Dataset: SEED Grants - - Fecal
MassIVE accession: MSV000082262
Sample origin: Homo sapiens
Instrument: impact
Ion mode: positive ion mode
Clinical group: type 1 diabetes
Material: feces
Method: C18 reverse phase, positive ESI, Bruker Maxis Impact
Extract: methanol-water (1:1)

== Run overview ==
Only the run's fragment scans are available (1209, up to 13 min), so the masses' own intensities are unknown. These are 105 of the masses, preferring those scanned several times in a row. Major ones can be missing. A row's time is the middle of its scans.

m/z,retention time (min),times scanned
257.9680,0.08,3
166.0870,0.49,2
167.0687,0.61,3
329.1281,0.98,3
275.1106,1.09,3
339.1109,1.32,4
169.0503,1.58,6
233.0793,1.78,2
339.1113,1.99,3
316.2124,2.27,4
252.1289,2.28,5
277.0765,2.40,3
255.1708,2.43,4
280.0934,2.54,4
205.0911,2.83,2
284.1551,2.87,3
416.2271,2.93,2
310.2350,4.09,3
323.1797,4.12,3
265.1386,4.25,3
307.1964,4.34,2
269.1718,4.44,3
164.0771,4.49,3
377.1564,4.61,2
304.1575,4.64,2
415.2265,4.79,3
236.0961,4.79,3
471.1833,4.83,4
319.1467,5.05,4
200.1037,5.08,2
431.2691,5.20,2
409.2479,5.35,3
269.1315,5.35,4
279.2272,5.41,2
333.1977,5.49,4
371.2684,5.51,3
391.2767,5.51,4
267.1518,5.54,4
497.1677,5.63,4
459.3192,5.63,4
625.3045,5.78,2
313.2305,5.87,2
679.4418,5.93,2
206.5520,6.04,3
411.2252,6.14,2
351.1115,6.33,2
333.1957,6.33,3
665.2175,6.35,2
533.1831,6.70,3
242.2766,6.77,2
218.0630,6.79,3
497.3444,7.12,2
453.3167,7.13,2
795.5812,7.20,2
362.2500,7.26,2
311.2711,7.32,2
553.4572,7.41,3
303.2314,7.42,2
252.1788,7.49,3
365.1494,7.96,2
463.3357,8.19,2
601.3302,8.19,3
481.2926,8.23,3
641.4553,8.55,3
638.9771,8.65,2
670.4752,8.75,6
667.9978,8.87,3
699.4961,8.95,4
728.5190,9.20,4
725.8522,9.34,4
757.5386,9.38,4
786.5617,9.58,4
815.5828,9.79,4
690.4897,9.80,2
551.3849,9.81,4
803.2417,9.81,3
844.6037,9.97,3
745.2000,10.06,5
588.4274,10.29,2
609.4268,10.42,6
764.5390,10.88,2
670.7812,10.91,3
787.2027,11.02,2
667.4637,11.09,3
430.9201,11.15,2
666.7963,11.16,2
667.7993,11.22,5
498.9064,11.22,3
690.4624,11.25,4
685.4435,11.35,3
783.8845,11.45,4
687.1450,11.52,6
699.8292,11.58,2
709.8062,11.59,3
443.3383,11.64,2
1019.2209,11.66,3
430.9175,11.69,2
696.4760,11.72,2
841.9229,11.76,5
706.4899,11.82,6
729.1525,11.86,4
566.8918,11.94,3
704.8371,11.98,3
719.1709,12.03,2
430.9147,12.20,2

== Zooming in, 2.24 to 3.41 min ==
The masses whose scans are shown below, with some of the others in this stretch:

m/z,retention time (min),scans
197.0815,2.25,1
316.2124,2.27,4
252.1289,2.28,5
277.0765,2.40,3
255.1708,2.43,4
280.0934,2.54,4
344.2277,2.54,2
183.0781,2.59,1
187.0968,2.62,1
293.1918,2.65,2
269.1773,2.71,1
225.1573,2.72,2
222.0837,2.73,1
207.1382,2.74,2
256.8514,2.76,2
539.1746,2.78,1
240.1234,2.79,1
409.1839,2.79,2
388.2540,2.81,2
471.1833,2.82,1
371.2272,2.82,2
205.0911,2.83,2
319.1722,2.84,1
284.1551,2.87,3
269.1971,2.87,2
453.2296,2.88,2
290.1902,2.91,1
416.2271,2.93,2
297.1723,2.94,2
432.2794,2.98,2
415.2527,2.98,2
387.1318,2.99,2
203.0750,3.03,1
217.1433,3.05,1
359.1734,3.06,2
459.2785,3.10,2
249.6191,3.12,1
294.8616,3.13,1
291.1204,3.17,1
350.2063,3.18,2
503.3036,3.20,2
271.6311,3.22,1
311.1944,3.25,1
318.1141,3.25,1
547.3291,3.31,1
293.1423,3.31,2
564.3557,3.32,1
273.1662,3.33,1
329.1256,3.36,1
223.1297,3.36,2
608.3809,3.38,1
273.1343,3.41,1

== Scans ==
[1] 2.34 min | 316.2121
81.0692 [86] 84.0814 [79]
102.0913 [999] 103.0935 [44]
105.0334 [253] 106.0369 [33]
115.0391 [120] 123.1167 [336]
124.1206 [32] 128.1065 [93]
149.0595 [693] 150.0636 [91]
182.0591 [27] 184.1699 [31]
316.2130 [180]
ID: C16H30NO5+; most likely C16H29NO5 as [M+H]+. No structure assigned. Likely class: Fatty Acyls.
Peak formulas, by exact mass:
  81.0692 C6H9+
  84.0814 C5H10N+
  102.0913 C5H12NO+
  105.0334 C7H5O+
  115.0391 C5H7O3+
  123.1167 C9H15+
  128.1065 C7H14NO+
  149.0595 C9H9O2+
  316.2130 C16H30NO5+ (precursor)
Structure candidates for C16H29NO5 [M+H]+, most likely first:
  0.21 COC(=O)CCC(=O)OCCN1C(C)(C)CC(O)CC1(C)C
  0.06 COC(=O)CCC(=O)OC1CC(C)(C)N(CCO)C(C)(C)C1 (in silico)
  0.73 none of these

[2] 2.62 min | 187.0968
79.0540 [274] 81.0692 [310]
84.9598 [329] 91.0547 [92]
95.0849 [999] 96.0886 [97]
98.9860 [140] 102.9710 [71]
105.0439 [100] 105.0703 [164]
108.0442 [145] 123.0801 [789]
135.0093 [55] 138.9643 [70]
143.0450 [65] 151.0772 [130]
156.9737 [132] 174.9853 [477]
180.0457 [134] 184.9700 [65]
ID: C9H15O4+; most likely C9H14O4 as [M+H]+. No structure assigned. A better scan would help confirm this.
Peak formulas, by exact mass:
  79.0540 C6H7+
  81.0692 C6H9+
  91.0547 C7H7+
  95.0849 C7H11+
  105.0703 C8H9+
  123.0801 C8H11O+
  151.0772 C9H11O2+

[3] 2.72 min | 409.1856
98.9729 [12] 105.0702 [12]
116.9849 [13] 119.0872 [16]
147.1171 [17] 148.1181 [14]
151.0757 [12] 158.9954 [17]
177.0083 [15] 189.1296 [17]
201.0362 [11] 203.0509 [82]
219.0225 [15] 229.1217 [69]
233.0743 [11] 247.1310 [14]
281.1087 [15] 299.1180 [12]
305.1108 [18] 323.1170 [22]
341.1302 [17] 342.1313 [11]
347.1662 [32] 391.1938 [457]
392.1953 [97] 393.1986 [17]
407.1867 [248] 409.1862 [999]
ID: Tentative composition C19H30NaO8+. A better scan would help confirm this.

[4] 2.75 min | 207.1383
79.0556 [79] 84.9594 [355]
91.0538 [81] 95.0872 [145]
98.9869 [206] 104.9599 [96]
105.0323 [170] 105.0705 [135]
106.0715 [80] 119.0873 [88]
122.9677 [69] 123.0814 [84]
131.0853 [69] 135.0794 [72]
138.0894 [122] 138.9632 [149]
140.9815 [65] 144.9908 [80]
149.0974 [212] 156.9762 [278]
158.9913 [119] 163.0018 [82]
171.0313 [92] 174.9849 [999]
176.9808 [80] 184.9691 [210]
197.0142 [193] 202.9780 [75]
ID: Tentative composition C13H19O2+. Much of the strong signal is not assigned to this ion.

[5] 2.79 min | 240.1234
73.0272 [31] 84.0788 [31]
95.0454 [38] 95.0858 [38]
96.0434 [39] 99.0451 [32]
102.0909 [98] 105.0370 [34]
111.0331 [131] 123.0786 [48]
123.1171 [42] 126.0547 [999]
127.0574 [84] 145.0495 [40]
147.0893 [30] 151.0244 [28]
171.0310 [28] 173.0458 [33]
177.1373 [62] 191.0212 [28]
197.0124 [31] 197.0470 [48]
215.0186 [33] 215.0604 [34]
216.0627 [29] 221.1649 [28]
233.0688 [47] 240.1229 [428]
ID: Tentative composition C12H18NO4+.
Peak formulas, by exact mass:
  102.0909 C5H12NO+
  123.1171 C9H15+
  126.0547 C6H8NO2+
  145.0495 C6H9O4+
  240.1229 C12H18NO4+ (precursor)

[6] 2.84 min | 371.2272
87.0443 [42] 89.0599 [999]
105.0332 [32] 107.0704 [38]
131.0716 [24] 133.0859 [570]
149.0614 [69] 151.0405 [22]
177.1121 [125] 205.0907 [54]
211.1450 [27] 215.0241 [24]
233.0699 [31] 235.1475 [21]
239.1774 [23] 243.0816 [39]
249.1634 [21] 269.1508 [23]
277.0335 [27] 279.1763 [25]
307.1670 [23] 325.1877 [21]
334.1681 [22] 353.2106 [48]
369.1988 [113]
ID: Likely Octaethylene glycol, OCCOCCOCCOCCOCCOCCOCCOCCO (C16H34O9, [M+H]+). Likely class: Organooxygen compounds.
Peak formulas, by exact mass:
  87.0443 C4H7O2+
  89.0599 C4H9O2+ (piece *CCOCCO)
  133.0859 C6H13O3+ (piece *CCOCCOCCO)
  149.0614 C9H9O2+
  177.1121 C8H17O4+ (piece *CCOCCOCCOCCO)
Structure candidates for C16H34O9 [M+H]+, most likely first:
  0.88 Octaethylene glycol, OCCOCCOCCOCCOCCOCCOCCOCCO
  0.12 none of these

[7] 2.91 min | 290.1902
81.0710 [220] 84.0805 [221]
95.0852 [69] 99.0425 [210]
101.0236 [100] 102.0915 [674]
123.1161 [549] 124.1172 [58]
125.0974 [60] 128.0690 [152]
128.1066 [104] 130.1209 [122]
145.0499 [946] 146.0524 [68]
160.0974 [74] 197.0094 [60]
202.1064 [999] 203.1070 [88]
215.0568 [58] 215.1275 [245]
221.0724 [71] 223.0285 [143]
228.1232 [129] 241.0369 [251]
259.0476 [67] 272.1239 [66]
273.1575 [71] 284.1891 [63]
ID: Low-mass fragments fit 84.0805 C5H10N+, 81.0710 C6H9+. No confident formula. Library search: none.

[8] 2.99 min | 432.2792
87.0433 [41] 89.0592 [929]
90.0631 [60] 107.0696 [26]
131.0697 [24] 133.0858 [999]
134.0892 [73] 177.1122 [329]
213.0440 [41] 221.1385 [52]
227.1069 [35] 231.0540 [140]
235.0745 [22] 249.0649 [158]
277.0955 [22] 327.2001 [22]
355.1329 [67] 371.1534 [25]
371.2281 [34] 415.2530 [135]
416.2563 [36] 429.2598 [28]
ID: Likely Nonaethylene glycol, OCCOCCOCCOCCOCCOCCOCCOCCOCCO (C18H38O10, [M+NH4]+).
Peak formulas, by exact mass:
  87.0433 C4H7O2+
  89.0592 C4H9O2+ (piece *CCOCCO)
  133.0858 C6H13O3+ (piece *CCOCCOCCO)
  177.1122 C8H17O4+ (piece *CCOCCOCCOCCO)
  221.1385 C10H21O5+ (piece *CCOCCOCCOCCOCCO)
  415.2530 C18H39O10+
Structure candidates for C18H38O10 [M+NH4]+, most likely first:
  0.85 Nonaethylene glycol, OCCOCCOCCOCCOCCOCCOCCOCCOCCO
  0.15 none of these

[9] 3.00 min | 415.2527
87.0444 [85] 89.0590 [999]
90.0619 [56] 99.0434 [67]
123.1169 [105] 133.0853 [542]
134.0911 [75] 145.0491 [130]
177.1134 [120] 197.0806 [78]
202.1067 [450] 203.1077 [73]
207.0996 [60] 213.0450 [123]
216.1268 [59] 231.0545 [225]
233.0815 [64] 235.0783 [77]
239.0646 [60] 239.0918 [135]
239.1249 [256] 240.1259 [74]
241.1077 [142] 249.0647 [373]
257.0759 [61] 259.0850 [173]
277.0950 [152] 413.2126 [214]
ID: Appears at about the same time as scan 8, and together they fit one molecule, C18H38O10, as [M+NH4]+ there and [M+H]+ here. Likely Nonaethylene glycol, OCCOCCOCCOCCOCCOCCOCCOCCOCCO (C18H38O10, [M+H]+). Much of the strong signal is not assigned to this ion.

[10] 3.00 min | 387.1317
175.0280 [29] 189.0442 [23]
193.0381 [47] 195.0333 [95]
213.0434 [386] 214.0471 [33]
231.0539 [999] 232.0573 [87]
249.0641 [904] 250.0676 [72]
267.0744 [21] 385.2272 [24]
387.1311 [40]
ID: Ranked ion formulas (unconfirmed): C18H19N4O6+, score 0.12. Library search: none.

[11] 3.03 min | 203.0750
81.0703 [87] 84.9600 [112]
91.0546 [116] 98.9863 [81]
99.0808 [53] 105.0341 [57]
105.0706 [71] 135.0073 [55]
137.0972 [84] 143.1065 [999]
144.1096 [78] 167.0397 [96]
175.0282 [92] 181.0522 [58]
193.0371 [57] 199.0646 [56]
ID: Ranked ion formulas (unconfirmed): C9H15O3S+, score 0.14. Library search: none.

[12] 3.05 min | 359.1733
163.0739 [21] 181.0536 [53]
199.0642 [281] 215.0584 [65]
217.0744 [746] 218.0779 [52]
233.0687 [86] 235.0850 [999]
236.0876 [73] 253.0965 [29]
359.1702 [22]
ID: Ranked ion formulas (unconfirmed): C18H23N4O4+, score 0.11. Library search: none.

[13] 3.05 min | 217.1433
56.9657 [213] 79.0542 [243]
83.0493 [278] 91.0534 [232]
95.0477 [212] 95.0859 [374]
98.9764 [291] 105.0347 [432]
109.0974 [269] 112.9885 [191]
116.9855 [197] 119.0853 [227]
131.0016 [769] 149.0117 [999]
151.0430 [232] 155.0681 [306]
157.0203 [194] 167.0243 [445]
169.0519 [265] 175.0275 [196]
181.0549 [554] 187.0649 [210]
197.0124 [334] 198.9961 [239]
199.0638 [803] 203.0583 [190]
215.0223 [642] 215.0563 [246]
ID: Tentative composition C11H21O4+. Much of the strong signal is not assigned to this ion.

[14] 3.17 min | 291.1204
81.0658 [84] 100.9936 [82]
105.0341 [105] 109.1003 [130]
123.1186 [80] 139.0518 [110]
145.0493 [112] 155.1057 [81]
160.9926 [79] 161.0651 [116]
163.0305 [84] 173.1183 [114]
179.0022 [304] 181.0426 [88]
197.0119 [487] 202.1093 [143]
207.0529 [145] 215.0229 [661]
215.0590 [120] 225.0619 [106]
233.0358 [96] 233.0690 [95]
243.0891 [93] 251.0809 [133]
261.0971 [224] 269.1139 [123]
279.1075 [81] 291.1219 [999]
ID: Tentative composition C14H20NaO5+. A better scan would help confirm this. Much of the strong signal is not assigned to this ion.

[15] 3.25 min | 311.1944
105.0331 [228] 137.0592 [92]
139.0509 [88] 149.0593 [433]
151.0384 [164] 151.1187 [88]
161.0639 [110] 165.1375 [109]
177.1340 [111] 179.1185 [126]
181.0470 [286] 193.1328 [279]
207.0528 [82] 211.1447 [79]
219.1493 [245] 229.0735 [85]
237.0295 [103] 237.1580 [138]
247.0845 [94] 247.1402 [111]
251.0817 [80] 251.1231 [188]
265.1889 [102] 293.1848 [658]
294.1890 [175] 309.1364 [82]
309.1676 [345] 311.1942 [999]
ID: Tentative composition C16H27N2O4+. A better scan would help confirm this.
Peak formulas, by exact mass:
  105.0331 C7H5O+
  137.0592 C8H9O2+
  139.0509 C6H7N2O2+
  149.0593 C9H9O2+
  151.0384 C8H7O3+
  165.1375 C10H17N2+
  179.1185 C10H15N2O+
  193.1328 C11H17N2O+
  211.1447 C11H19N2O2+
  219.1493 C13H19N2O+
  237.1580 C13H21N2O2+
  265.1889 C15H25N2O2+
  293.1848 C16H25N2O3+
  311.1942 C16H27N2O4+ (precursor)

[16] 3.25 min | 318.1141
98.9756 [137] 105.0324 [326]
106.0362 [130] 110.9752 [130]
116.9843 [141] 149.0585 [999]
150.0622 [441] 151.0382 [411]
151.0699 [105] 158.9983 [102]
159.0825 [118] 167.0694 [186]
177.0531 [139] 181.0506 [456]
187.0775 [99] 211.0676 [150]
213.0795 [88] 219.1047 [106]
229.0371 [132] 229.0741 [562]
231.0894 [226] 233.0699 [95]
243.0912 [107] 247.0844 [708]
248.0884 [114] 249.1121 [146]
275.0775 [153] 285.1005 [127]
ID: Probably not a sample metabolite as such: calcium adduct ion, CaC16H22O4+.

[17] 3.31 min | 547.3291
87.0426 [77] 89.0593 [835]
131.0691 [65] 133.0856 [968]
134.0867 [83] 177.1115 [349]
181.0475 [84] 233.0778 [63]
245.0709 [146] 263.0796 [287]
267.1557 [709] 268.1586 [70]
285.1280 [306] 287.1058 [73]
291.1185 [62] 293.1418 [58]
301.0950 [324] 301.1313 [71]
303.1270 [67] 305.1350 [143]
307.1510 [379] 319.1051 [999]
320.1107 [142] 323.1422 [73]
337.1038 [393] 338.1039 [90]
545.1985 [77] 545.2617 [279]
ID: Composition C24H51O13+; not identified further.

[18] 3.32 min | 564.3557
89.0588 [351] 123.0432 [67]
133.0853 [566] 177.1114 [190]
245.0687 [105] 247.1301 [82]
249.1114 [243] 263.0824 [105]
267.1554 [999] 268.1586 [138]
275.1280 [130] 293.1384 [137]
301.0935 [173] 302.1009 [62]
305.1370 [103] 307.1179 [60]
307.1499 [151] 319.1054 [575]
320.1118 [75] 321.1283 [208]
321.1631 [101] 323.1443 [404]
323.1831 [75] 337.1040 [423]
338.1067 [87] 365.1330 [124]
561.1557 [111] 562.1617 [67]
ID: Likely dodecaethylene glycol, OCCOCCOCCOCCOCCOCCOCCOCCOCCOCCOCCOCCO (C24H50O13, [M+NH4]+).

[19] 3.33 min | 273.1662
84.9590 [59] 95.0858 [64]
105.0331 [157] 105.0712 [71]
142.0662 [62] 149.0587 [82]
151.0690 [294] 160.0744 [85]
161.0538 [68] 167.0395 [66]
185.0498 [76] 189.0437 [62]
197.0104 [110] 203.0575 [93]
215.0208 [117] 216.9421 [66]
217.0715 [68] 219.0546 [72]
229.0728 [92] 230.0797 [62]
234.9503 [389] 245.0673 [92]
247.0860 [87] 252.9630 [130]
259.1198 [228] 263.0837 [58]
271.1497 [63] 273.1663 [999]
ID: Reads as inorganic or metal-containing ion. A better scan would help confirm this.

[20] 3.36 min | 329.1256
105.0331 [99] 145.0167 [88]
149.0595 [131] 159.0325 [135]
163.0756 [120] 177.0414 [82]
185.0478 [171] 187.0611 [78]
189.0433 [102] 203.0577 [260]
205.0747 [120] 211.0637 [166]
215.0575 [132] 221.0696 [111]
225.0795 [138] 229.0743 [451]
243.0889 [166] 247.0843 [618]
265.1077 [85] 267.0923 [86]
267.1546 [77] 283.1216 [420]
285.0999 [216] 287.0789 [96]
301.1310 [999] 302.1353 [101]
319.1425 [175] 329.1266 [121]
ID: Reads as metal adduct ion. A better scan would help confirm this.

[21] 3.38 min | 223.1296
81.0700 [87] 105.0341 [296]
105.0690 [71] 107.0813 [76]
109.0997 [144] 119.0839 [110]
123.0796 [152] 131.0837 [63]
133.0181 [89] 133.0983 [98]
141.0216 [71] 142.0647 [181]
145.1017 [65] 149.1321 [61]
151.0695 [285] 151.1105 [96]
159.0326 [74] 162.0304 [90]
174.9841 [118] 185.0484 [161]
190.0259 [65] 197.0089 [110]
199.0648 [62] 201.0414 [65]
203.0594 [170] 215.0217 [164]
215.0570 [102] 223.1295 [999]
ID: Tentative composition C11H20NaO3+.

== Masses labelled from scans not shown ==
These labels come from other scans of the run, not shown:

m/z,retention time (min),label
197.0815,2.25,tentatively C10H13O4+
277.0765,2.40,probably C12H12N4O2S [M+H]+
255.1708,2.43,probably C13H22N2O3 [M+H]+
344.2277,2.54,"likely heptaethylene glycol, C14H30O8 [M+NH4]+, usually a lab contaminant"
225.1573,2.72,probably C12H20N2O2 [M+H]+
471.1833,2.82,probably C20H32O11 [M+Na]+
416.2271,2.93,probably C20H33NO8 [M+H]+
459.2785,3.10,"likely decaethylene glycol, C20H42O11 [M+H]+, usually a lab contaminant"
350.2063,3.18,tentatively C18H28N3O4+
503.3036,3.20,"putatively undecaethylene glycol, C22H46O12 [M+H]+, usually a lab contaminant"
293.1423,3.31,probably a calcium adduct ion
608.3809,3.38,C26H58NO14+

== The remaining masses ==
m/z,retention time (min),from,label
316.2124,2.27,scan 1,probably C16H29NO5 [M+H]+
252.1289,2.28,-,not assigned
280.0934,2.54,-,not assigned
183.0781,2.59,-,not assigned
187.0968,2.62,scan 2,probably C9H14O4 [M+H]+
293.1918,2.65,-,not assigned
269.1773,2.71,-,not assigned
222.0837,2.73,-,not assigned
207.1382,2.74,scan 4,tentatively C13H19O2+ (the spectrum may be mixed)
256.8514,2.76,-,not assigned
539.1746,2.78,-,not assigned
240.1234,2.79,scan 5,tentatively C12H18NO4+
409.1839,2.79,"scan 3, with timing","tentatively C19H30NaO8+, though it may just be [M+K]+ of the molecule that gives 371.2272 (likely Octaethylene glycol), usually a lab contaminant"
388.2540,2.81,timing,"probably [M+NH4]+ of the molecule that gives 371.2272 (likely Octaethylene glycol), usually a lab contaminant"
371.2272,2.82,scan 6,"likely Octaethylene glycol, C16H34O9 [M+H]+, usually a lab contaminant"
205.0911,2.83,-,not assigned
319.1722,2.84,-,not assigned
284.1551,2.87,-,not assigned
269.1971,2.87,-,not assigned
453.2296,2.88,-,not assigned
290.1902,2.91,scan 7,not assigned
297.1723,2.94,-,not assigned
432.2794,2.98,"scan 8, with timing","probably [M+NH4]+ of the molecule that gives 415.2527 (likely Nonaethylene glycol), usually a lab contaminant"
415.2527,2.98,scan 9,"likely Nonaethylene glycol, C18H38O10 [M+H]+ (the spectrum may be mixed), usually a lab contaminant"
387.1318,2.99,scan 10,not assigned
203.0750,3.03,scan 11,not assigned
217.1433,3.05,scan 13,tentatively C11H21O4+ (the spectrum may be mixed)
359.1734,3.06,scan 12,not assigned
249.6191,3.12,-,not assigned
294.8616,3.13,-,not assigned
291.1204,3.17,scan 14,tentatively C14H20NaO5+ (the spectrum may be mixed)
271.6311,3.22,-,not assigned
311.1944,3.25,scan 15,tentatively C16H27N2O4+
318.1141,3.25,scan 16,probably a calcium adduct ion
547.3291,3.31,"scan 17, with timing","probably [M+H]+ of the molecule that gives 564.3557 (likely dodecaethylene glycol), usually a lab contaminant"
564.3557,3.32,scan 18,"likely dodecaethylene glycol, C24H50O13 [M+NH4]+, usually a lab contaminant"
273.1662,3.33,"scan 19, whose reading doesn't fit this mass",not assigned
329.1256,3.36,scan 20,probably a metal adduct ion
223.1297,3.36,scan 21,tentatively C11H20NaO3+
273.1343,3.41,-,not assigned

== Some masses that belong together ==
- At 2.82 min, 2 masses probably come from one molecule, likely Octaethylene glycol (C16H34O9), usually a lab contaminant: 371.2272 [M+H]+ and 388.2540 [M+NH4]+.
- At 2.98 min, 2 masses probably come from one molecule, likely Nonaethylene glycol (C18H38O10), usually a lab contaminant: 415.2527 [M+H]+ and 432.2794 [M+NH4]+.
- At 3.32 min, 2 masses probably come from one molecule, likely dodecaethylene glycol (C24H50O13), usually a lab contaminant: 564.3557 [M+NH4]+ and 547.3291 [M+H]+.